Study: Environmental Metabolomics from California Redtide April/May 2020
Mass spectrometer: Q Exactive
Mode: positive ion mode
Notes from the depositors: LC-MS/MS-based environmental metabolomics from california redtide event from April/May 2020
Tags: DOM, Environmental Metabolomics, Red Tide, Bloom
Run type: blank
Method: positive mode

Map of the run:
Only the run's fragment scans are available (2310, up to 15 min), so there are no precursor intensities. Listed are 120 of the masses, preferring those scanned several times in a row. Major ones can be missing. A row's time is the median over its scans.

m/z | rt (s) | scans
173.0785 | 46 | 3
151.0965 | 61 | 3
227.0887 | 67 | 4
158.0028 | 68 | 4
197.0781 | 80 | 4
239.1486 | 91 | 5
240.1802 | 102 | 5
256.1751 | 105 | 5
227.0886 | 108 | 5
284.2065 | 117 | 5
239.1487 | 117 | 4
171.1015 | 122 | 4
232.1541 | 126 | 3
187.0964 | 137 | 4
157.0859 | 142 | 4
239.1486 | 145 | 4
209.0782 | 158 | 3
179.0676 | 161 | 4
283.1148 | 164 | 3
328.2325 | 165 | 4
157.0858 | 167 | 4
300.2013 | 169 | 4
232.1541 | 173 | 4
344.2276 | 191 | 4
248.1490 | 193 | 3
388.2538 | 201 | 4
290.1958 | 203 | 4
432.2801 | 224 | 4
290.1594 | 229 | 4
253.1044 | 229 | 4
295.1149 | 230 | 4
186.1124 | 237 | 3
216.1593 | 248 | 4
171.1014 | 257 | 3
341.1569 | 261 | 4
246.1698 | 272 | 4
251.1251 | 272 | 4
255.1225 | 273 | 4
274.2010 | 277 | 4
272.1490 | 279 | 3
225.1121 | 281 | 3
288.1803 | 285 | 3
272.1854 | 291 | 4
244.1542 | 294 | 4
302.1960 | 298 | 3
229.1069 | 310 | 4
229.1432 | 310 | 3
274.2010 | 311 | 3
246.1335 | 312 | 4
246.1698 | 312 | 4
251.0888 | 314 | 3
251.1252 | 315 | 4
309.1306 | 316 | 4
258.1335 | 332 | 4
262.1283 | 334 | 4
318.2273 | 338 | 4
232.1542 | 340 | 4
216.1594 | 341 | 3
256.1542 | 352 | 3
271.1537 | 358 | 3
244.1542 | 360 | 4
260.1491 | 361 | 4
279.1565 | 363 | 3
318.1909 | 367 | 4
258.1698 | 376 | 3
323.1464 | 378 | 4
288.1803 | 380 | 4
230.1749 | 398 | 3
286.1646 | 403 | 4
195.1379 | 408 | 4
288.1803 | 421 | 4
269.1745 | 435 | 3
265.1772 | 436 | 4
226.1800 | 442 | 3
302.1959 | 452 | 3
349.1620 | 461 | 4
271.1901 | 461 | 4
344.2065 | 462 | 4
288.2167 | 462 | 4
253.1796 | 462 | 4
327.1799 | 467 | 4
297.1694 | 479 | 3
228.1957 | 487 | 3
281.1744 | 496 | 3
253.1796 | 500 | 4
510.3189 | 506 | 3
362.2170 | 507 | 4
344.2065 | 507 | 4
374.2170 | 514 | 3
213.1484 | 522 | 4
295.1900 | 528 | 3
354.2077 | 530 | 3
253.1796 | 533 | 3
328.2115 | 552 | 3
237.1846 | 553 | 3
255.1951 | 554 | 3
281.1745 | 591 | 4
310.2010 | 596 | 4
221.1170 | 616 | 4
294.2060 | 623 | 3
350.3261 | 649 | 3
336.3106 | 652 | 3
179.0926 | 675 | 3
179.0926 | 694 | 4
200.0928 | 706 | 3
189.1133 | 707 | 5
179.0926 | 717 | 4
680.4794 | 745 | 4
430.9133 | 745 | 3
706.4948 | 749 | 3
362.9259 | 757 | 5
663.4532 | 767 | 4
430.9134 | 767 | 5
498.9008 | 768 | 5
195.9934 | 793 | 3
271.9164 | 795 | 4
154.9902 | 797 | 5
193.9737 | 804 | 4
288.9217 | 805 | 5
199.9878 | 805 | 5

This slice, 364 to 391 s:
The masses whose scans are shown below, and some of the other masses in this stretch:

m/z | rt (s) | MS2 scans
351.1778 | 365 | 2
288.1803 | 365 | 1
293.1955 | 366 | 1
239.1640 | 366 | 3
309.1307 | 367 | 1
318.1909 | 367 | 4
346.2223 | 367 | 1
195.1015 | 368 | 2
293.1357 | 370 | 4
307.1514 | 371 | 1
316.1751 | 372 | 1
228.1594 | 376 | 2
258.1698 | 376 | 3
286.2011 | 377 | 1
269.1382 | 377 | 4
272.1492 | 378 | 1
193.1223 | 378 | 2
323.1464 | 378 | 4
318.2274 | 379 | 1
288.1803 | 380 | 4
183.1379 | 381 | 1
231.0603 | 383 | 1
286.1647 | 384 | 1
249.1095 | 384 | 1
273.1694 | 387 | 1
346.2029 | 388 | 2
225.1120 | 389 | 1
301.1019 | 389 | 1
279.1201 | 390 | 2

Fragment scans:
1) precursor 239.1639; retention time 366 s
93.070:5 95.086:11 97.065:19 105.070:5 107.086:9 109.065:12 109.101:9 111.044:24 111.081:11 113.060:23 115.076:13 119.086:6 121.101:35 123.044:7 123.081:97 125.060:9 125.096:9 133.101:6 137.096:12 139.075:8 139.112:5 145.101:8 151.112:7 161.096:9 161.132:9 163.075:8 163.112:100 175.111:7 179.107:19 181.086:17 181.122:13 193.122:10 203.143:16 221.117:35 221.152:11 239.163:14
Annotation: The ion is C14H23O3+.
Fragment ions: 239.163 = precursor; 203.143 = C14H19O+ (2 H2O lost); 193.122 = C12H17O2+ (C2H6O lost); 181.122 = C11H17O2+ (C3H6O lost); 181.086 = C10H13O3+ (C4H10 lost); 179.107 = C11H15O2+ (C3H8O lost); 175.111 = C12H15O+; 163.112 = C11H15O+ (C3H8O2 lost); 161.132 = C12H17+ (C2H6O3 lost); 161.096 = C11H13O+; 151.112 = C10H15O+ (C4H8O2 lost); 145.101 = C11H13+; 139.112 = C9H15O+ (C5H8O2 lost); 139.075 = C8H11O2+ (C6H12O lost); 133.101 = C10H13+ (C4H10O3 lost); 125.096 = C8H13O+ (C6H10O2 lost); 125.060 = C7H9O2+ (C7H14O lost); 123.044 = C7H7O2+ (C7H16O lost); 119.086 = C9H11+ (C5H12O3 lost); 115.076 = C6H11O2+ (C8H12O lost); 113.060 = C6H9O2+ (C8H14O lost); 111.081 = C7H11O+ (C7H12O2 lost); 111.044 = C6H7O2+ (C8H16O lost); 109.101 = C8H13+ (C6H10O3 lost); 109.065 = C7H9O+ (C7H14O2 lost); 107.086 = C8H11+ (C6H12O3 lost); 105.070 = C8H9+ (C6H14O3 lost); 97.065 = C6H9O+ (C8H14O2 lost); 95.086 = C7H11+ (C7H12O3 lost); 93.070 = C7H9+ (C7H14O3 lost)

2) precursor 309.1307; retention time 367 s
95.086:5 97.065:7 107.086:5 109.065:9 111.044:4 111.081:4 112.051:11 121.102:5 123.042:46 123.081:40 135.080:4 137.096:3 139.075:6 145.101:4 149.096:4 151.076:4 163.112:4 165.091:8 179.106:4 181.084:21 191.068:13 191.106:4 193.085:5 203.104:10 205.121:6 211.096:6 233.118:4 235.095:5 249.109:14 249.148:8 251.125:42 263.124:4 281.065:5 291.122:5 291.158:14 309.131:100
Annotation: C14H22NaO6+; most likely C14H22O6 as [M+Na]+. No structure assigned.
Fragment ions: 309.131 = precursor; 291.122 = C14H20NaO5+ (H2O lost); 251.125 = C12H20NaO4+ (C2H2O2 lost); 235.095 = C11H16NaO4+ (C3H6O2 lost); 233.118 = C14H17O3+; 211.096 = C9H16NaO4+ (C5H6O2 lost); 205.121 = C11H18NaO2+ (C3H4O4 lost); 203.104 = C11H16NaO2+ (C3H6O4 lost); 191.068 = C9H12NaO3+ (C5H10O3 lost); 181.084 = C8H14NaO3+ (C6H8O3 lost); 165.091 = C10H13O2+ (C4H9NaO4 lost); 163.112 = C11H15O+ (C3H7NaO5 lost); 151.076 = C9H11O2+ (C5H11NaO4 lost); 149.096 = C10H13O+ (C4H9NaO5 lost); 145.101 = C11H13+; 139.075 = C8H11O2+ (C6H11NaO4 lost); 135.080 = C9H11O+ (C5H11NaO5 lost); 123.042 = C5H8NaO2+ (C9H14O4 lost); 111.081 = C7H11O+ (C7H11NaO5 lost); 111.044 = C6H7O2+ (C8H15NaO4 lost); 109.065 = C7H9O+; 107.086 = C8H11+; 97.065 = C6H9O+; 95.086 = C7H11+

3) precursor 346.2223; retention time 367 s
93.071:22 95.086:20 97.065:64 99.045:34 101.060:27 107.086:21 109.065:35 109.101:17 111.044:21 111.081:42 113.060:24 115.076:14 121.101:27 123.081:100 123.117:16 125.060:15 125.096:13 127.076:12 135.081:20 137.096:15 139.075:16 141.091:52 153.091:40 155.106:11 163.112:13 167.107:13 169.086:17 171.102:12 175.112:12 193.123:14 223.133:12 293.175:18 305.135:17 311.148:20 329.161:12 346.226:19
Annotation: C17H32NO6+; most likely C17H28O6 as [M+NH4]+. No structure assigned.
Fragment ions: 346.226 = precursor; 293.175 = C17H25O4+ (2 H2O + NH3 lost); 175.112 = C12H15O+; 171.102 = C9H15O3+ (C8H17NO3 lost); 169.086 = C9H13O3+ (C8H19NO3 lost); 167.107 = C10H15O2+ (C7H17NO4 lost); 163.112 = C11H15O+; 155.106 = C9H15O2+ (C8H17NO4 lost); 153.091 = C9H13O2+ (C8H19NO4 lost); 141.091 = C8H13O2+; 139.075 = C8H11O2+; 135.081 = C9H11O+; 127.076 = C7H11O2+; 125.096 = C8H13O+; 125.060 = C7H9O2+; 123.117 = C9H15+; 115.076 = C6H11O2+; 113.060 = C6H9O2+; 111.081 = C7H11O+; 111.044 = C6H7O2+; 109.101 = C8H13+; 109.065 = C7H9O+; 107.086 = C8H11+; 101.060 = C5H9O2+; 99.045 = C5H7O2+; 97.065 = C6H9O+; 95.086 = C7H11+; 93.071 = C7H9+

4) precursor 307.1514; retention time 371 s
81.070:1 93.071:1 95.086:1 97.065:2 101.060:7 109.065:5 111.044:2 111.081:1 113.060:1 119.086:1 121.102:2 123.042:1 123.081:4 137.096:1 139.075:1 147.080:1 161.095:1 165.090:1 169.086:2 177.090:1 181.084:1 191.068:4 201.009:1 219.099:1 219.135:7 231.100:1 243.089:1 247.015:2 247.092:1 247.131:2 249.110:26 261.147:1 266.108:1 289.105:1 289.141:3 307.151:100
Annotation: Low-mass fragments fit 169.086 C9H13O3+, 111.044 C6H7O2+, 109.065 C7H9O+, 101.060 C5H9O2+, 97.065 C6H9O+, 95.086 C7H11+.

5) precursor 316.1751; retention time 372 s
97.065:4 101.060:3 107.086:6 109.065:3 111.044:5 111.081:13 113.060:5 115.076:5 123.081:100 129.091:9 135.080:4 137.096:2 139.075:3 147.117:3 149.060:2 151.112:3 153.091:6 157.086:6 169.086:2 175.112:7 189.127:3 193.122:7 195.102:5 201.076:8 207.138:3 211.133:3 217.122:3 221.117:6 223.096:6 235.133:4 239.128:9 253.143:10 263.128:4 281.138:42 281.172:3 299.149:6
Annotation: C15H26NO6+; most likely C15H22O6 as [M+NH4]+. No structure assigned.
Fragment ions: 299.149 = C15H23O6+ (NH3 lost); 281.138 = C15H21O5+ (H2O + NH3 lost); 253.143 = C14H21O4+ (CH5NO2 lost); 239.128 = C13H19O4+ (C2H7NO2 lost); 223.096 = C12H15O4+; 221.117 = C13H17O3+; 201.076 = C9H13O5+ (C6H13NO lost); 195.102 = C11H15O3+ (C4H11NO3 lost); 193.122 = C12H17O2+ (C3H9NO4 lost); 175.112 = C12H15O+; 157.086 = C8H13O3+ (C7H13NO3 lost); 153.091 = C9H13O2+ (C6H13NO4 lost); 135.080 = C9H11O+ (C6H15NO5 lost); 129.091 = C7H13O2+ (C8H13NO4 lost); 115.076 = C6H11O2+; 113.060 = C6H9O2+; 111.081 = C7H11O+; 111.044 = C6H7O2+; 107.086 = C8H11+

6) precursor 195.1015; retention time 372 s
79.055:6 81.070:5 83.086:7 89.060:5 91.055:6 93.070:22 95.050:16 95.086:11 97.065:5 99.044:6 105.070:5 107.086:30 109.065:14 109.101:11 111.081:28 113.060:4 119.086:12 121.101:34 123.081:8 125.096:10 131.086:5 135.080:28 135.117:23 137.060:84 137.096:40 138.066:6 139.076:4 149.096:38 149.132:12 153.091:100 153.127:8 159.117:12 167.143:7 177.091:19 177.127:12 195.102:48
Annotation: The ion is C11H15O3+.
Fragment ions: 195.102 = precursor; 177.091 = C11H13O2+ (H2O lost); 153.091 = C9H13O2+ (C2H2O lost); 149.096 = C10H13O+ (CH2O2 lost); 139.076 = C8H11O2+ (C3H4O lost); 137.060 = C8H9O2+ (C3H6O lost); 135.080 = C9H11O+ (C2H4O2 lost); 131.086 = C10H11+ (CH2O2 + H2O lost); 125.096 = C8H13O+ (C3H2O2 lost); 119.086 = C9H11+ (C2H4O3 lost); 113.060 = C6H9O2+ (C5H6O lost); 111.081 = C7H11O+ (C4H4O2 lost); 109.101 = C8H13+ (C3H2O3 lost); 109.065 = C7H9O+ (C4H6O2 lost); 107.086 = C8H11+ (C3H4O3 lost); 105.070 = C8H9+ (C3H6O3 lost); 99.044 = C5H7O2+ (C6H8O lost); 97.065 = C6H9O+ (C5H6O2 lost); 95.086 = C7H11+ (C4H4O3 lost); 95.050 = C6H7O+ (C5H8O2 lost); 93.070 = C7H9+ (C4H6O3 lost); 91.055 = C7H7+ (C4H8O3 lost); 83.086 = C6H11+ (C5H4O3 lost); 81.070 = C6H9+ (C5H6O3 lost); 79.055 = C6H7+ (C5H8O3 lost)

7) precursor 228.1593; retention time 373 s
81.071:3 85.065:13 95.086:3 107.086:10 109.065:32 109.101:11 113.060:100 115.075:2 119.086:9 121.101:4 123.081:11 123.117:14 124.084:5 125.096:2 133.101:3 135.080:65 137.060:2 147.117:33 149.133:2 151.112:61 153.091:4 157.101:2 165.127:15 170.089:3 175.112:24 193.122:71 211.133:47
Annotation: C12H22NO3+; most likely C12H18O3 as [M+NH4]+. No structure assigned.
Fragment ions: 211.133 = C12H19O3+ (NH3 lost); 193.122 = C12H17O2+ (H2O + NH3 lost); 175.112 = C12H15O+ (2 H2O + NH3 lost); 165.127 = C11H17O+ (CH5NO2 lost); 153.091 = C9H13O2+ (C3H9NO lost); 151.112 = C10H15O+ (C2H7NO2 lost); 147.117 = C11H15+; 135.080 = C9H11O+; 123.117 = C9H15+ (C3H7NO3 lost); 119.086 = C9H11+; 113.060 = C6H9O2+ (C6H13NO lost); 109.101 = C8H13+ (C4H9NO3 lost); 109.065 = C7H9O+ (C5H13NO2 lost); 107.086 = C8H11+ (C4H11NO3 lost); 85.065 = C5H9O+ (C7H13NO2 lost)

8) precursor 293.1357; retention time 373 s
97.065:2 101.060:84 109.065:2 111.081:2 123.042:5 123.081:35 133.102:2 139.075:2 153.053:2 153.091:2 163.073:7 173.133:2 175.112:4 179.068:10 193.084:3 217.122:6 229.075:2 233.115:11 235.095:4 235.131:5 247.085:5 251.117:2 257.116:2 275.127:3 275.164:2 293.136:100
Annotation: Best ion formula, uncertain: C14H22NaO5+.
Fragment ions: 293.136 = precursor; 235.131 = C12H20NaO3+ (C2H2O2 lost); 235.095 = C11H16NaO4+ (C3H6O lost); 233.115 = C12H18NaO3+ (C2H4O2 lost); 217.122 = C14H17O2+; 179.068 = C8H12NaO3+ (C6H10O2 lost); 175.112 = C12H15O+; 163.073 = C8H12NaO2+ (C6H10O3 lost); 123.042 = C5H8NaO2+ (C9H14O3 lost); 101.060 = C5H9O2+ (C9H13NaO3 lost)

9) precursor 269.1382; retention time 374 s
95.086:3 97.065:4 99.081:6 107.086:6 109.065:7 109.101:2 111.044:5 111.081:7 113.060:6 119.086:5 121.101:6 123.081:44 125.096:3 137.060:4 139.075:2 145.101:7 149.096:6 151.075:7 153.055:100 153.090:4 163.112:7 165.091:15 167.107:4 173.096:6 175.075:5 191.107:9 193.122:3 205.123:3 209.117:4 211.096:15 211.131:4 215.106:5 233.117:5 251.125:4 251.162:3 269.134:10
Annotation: C14H21O5+; most likely C14H20O5 as [M+H]+. No structure assigned.
Fragment ions: 233.117 = C14H17O3+ (2 H2O lost); 215.106 = C14H15O2+ (3 H2O lost); 211.096 = C11H15O4+ (C3H6O lost); 191.107 = C12H15O2+ (C2H6O3 lost); 175.075 = C11H11O2+; 173.096 = C12H13O+; 167.107 = C10H15O2+ (C4H6O3 lost); 165.091 = C10H13O2+ (C4H8O3 lost); 163.112 = C11H15O+ (C3H6O4 lost); 153.055 = C8H9O3+ (C6H12O2 lost); 151.075 = C9H11O2+ (C5H10O3 lost); 149.096 = C10H13O+ (C4H8O4 lost); 145.101 = C11H13+ (C3H8O5 lost); 137.060 = C8H9O2+ (C6H12O3 lost); 119.086 = C9H11+ (C5H10O5 lost); 113.060 = C6H9O2+ (C8H12O3 lost); 111.081 = C7H11O+ (C7H10O4 lost); 111.044 = C6H7O2+ (C8H14O3 lost); 109.065 = C7H9O+ (C7H12O4 lost); 107.086 = C8H11+ (C6H10O5 lost); 99.081 = C6H11O+ (C8H10O4 lost)

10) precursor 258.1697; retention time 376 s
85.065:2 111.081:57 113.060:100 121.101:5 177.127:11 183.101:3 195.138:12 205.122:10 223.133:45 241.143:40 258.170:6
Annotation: C13H24NO4+; most likely C13H20O4 as [M+NH4]+. No structure assigned. Class: Lactones.
Fragment ions: 258.170 = precursor; 241.143 = C13H21O4+ (NH3 lost); 223.133 = C13H19O3+ (H2O + NH3 lost); 205.122 = C13H17O2+ (2 H2O + NH3 lost); 195.138 = C12H19O2+ (CH5NO2 lost); 177.127 = C12H17O+; 113.060 = C6H9O2+ (C7H15NO2 lost); 111.081 = C7H11O+ (C6H13NO3 lost)

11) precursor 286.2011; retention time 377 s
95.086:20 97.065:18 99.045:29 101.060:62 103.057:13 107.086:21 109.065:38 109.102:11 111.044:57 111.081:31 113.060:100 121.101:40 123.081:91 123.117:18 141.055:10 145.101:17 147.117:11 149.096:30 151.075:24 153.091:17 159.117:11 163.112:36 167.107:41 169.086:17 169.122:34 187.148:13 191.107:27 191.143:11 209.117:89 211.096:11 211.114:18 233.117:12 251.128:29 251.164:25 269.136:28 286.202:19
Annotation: C15H28NO4+; most likely C15H24O4 as [M+NH4]+. No structure assigned.
Fragment ions: 286.202 = precursor; 251.164 = C15H23O3+ (H2O + NH3 lost); 209.117 = C12H17O3+; 191.143 = C13H19O+; 191.107 = C12H15O2+; 169.122 = C10H17O2+ (C5H11NO2 lost); 169.086 = C9H13O3+ (C6H15NO lost); 167.107 = C10H15O2+ (C5H13NO2 lost); 159.117 = C12H15+; 153.091 = C9H13O2+ (C6H15NO2 lost); 151.075 = C9H11O2+; 149.096 = C10H13O+; 147.117 = C11H15+; 145.101 = C11H13+; 141.055 = C7H9O3+ (C8H19NO lost); 123.117 = C9H15+ (C6H13NO4 lost); 113.060 = C6H9O2+ (C9H19NO2 lost); 111.081 = C7H11O+ (C8H17NO3 lost); 111.044 = C6H7O2+ (C9H21NO2 lost); 109.102 = C8H13+ (C7H15NO4 lost); 109.065 = C7H9O+ (C8H19NO3 lost); 107.086 = C8H11+ (C7H17NO4 lost); 101.060 = C5H9O2+ (C10H19NO2 lost); 99.045 = C5H7O2+ (C10H21NO2 lost); 97.065 = C6H9O+ (C9H19NO3 lost); 95.086 = C7H11+ (C8H17NO4 lost)

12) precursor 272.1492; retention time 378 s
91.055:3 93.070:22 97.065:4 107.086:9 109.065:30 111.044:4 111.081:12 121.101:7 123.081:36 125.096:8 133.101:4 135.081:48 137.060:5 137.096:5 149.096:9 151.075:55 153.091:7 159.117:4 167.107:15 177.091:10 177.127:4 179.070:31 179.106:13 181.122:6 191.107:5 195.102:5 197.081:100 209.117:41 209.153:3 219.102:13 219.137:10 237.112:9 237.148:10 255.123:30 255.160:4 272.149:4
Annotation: C13H22NO5+; most likely C13H18O5 as [M+NH4]+. No structure assigned.
Fragment ions: 272.149 = precursor; 255.123 = C13H19O5+ (NH3 lost); 237.112 = C13H17O4+ (H2O + NH3 lost); 219.102 = C13H15O3+ (2 H2O + NH3 lost); 209.117 = C12H17O3+ (CH5NO2 lost); 197.081 = C10H13O4+ (C3H9NO lost); 195.102 = C11H15O3+ (C2H7NO2 lost); 191.107 = C12H15O2+; 181.122 = C11H17O2+ (C2H5NO3 lost); 179.106 = C11H15O2+ (C2H7NO3 lost); 179.070 = C10H11O3+; 177.091 = C11H13O2+; 167.107 = C10H15O2+ (C3H7NO3 lost); 153.091 = C9H13O2+ (C4H9NO3 lost); 151.075 = C9H11O2+ (C4H11NO3 lost); 149.096 = C10H13O+ (C3H9NO4 lost); 137.060 = C8H9O2+ (C5H13NO3 lost); 135.081 = C9H11O+ (C4H11NO4 lost); 125.096 = C8H13O+ (C5H9NO4 lost); 111.081 = C7H11O+ (C6H11NO4 lost); 109.065 = C7H9O+ (C6H13NO4 lost); 107.086 = C8H11+ (C5H11NO5 lost); 93.070 = C7H9+ (C6H13NO5 lost)

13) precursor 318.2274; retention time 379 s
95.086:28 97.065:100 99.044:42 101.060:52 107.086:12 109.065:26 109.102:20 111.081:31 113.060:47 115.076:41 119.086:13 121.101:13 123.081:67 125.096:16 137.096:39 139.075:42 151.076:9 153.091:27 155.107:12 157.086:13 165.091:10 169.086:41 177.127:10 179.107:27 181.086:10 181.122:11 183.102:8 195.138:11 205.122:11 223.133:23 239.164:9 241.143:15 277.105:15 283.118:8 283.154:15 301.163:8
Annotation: Best ion formula, uncertain: C16H32NO5+.
Fragment ions: 239.164 = C14H23O3+; 223.133 = C13H19O3+; 205.122 = C13H17O2+; 169.086 = C9H13O3+; 165.091 = C10H13O2+; 157.086 = C8H13O3+ (C8H19NO2 lost); 155.107 = C9H15O2+ (C7H17NO3 lost); 153.091 = C9H13O2+; 151.076 = C9H11O2+; 139.075 = C8H11O2+; 125.096 = C8H13O+ (C8H19NO4 lost); 119.086 = C9H11+; 115.076 = C6H11O2+; 113.060 = C6H9O2+; 111.081 = C7H11O+; 109.102 = C8H13+; 109.065 = C7H9O+; 107.086 = C8H11+; 101.060 = C5H9O2+; 99.044 = C5H7O2+; 97.065 = C6H9O+; 95.086 = C7H11+

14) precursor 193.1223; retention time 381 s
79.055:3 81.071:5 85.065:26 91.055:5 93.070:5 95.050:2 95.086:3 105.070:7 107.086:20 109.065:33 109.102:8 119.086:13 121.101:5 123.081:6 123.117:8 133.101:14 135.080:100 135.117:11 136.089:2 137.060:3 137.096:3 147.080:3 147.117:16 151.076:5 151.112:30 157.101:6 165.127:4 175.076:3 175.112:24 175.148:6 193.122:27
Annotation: The ion is C12H17O2+.
Fragment ions: 193.122 = precursor; 175.112 = C12H15O+ (H2O lost); 157.101 = C12H13+ (2 H2O lost); 151.112 = C10H15O+ (C2H2O lost); 151.076 = C9H11O2+ (C3H6 lost); 147.117 = C11H15+ (CH2O2 lost); 135.117 = C10H15+ (C2H2O2 lost); 135.080 = C9H11O+ (C3H6O lost); 133.101 = C10H13+ (C2H4O2 lost); 123.117 = C9H15+ (C3H2O2 lost); 119.086 = C9H11+ (C3H6O2 lost); 109.102 = C8H13+ (C4H4O2 lost); 109.065 = C7H9O+ (C5H8O lost); 107.086 = C8H11+ (C4H6O2 lost); 105.070 = C8H9+ (C4H8O2 lost); 93.070 = C7H9+ (C5H8O2 lost); 91.055 = C7H7+ (C5H10O2 lost); 85.065 = C5H9O+ (C7H8O lost); 81.071 = C6H9+ (C6H8O2 lost)

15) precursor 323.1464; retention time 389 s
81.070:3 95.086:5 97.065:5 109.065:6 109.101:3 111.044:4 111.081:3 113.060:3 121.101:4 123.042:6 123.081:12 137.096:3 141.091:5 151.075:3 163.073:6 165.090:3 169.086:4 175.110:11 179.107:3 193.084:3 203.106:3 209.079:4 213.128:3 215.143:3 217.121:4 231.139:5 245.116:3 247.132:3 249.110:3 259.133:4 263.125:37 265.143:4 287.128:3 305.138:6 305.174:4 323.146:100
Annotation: C15H24NaO6+; most likely C15H24O6 as [M+Na]+. No structure assigned. A better scan would help confirm this.
Fragment ions: 323.146 = precursor; 305.138 = C15H22NaO5+ (H2O lost); 249.110 = C12H18NaO4+ (C3H6O2 lost); 245.116 = C13H18NaO3+ (C2H6O3 lost); 231.139 = C15H19O2+; 217.121 = C12H18NaO2+ (C3H6O4 lost); 209.079 = C9H14NaO4+ (C6H10O2 lost); 193.084 = C9H14NaO3+ (C6H10O3 lost); 179.107 = C11H15O2+ (C4H9NaO4 lost); 175.110 = C10H16NaO+ (C5H8O5 lost); 169.086 = C9H13O3+ (C6H11NaO3 lost); 163.073 = C8H12NaO2+ (C7H12O4 lost); 151.075 = C9H11O2+ (C6H13NaO4 lost); 141.091 = C8H13O2+ (C7H11NaO4 lost); 123.042 = C5H8NaO2+; 113.060 = C6H9O2+; 111.081 = C7H11O+; 111.044 = C6H7O2+; 109.101 = C8H13+; 109.065 = C7H9O+; 97.065 = C6H9O+; 95.086 = C7H11+; 81.070 = C6H9+

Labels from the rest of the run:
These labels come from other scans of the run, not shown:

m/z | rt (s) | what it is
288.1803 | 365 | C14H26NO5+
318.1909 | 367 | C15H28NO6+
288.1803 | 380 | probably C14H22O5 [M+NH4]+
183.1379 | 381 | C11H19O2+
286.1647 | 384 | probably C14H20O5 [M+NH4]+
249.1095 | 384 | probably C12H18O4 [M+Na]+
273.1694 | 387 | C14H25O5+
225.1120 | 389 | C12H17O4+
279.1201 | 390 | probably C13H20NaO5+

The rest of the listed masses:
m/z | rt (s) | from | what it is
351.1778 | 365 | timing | probably [M+Na]+ of the molecule that gives 346.2223 (C17H28O6)
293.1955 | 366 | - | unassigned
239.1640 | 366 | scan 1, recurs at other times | C14H23O3+ (perhaps background, or a peak's tail)
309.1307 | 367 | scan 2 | probably C14H22O6 [M+Na]+
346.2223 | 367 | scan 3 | probably C17H28O6 [M+NH4]+
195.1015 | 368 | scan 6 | C11H15O3+
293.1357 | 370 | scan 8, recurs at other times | tentatively C14H22NaO5+ (perhaps background, or a peak's tail)
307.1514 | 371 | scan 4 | unassigned
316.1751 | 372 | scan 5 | probably C15H22O6 [M+NH4]+
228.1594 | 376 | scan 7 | probably C12H18O3 [M+NH4]+
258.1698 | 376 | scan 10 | probably C13H20O4 [M+NH4]+
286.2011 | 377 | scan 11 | probably C15H24O4 [M+NH4]+
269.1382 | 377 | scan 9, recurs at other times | probably C14H20O5 [M+H]+ (perhaps background, or a peak's tail)
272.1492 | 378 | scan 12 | probably C13H18O5 [M+NH4]+
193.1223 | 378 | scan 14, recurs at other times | C12H17O2+ (perhaps background, or a peak's tail)
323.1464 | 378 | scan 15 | probably C15H24O6 [M+Na]+
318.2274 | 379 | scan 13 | tentatively C16H32NO5+
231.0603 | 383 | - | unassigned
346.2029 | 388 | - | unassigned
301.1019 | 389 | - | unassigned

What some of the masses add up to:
- At 367 s, 2 masses probably come from one molecule, C17H28O6: 346.2223 [M+NH4]+ and 351.1778 [M+Na]+.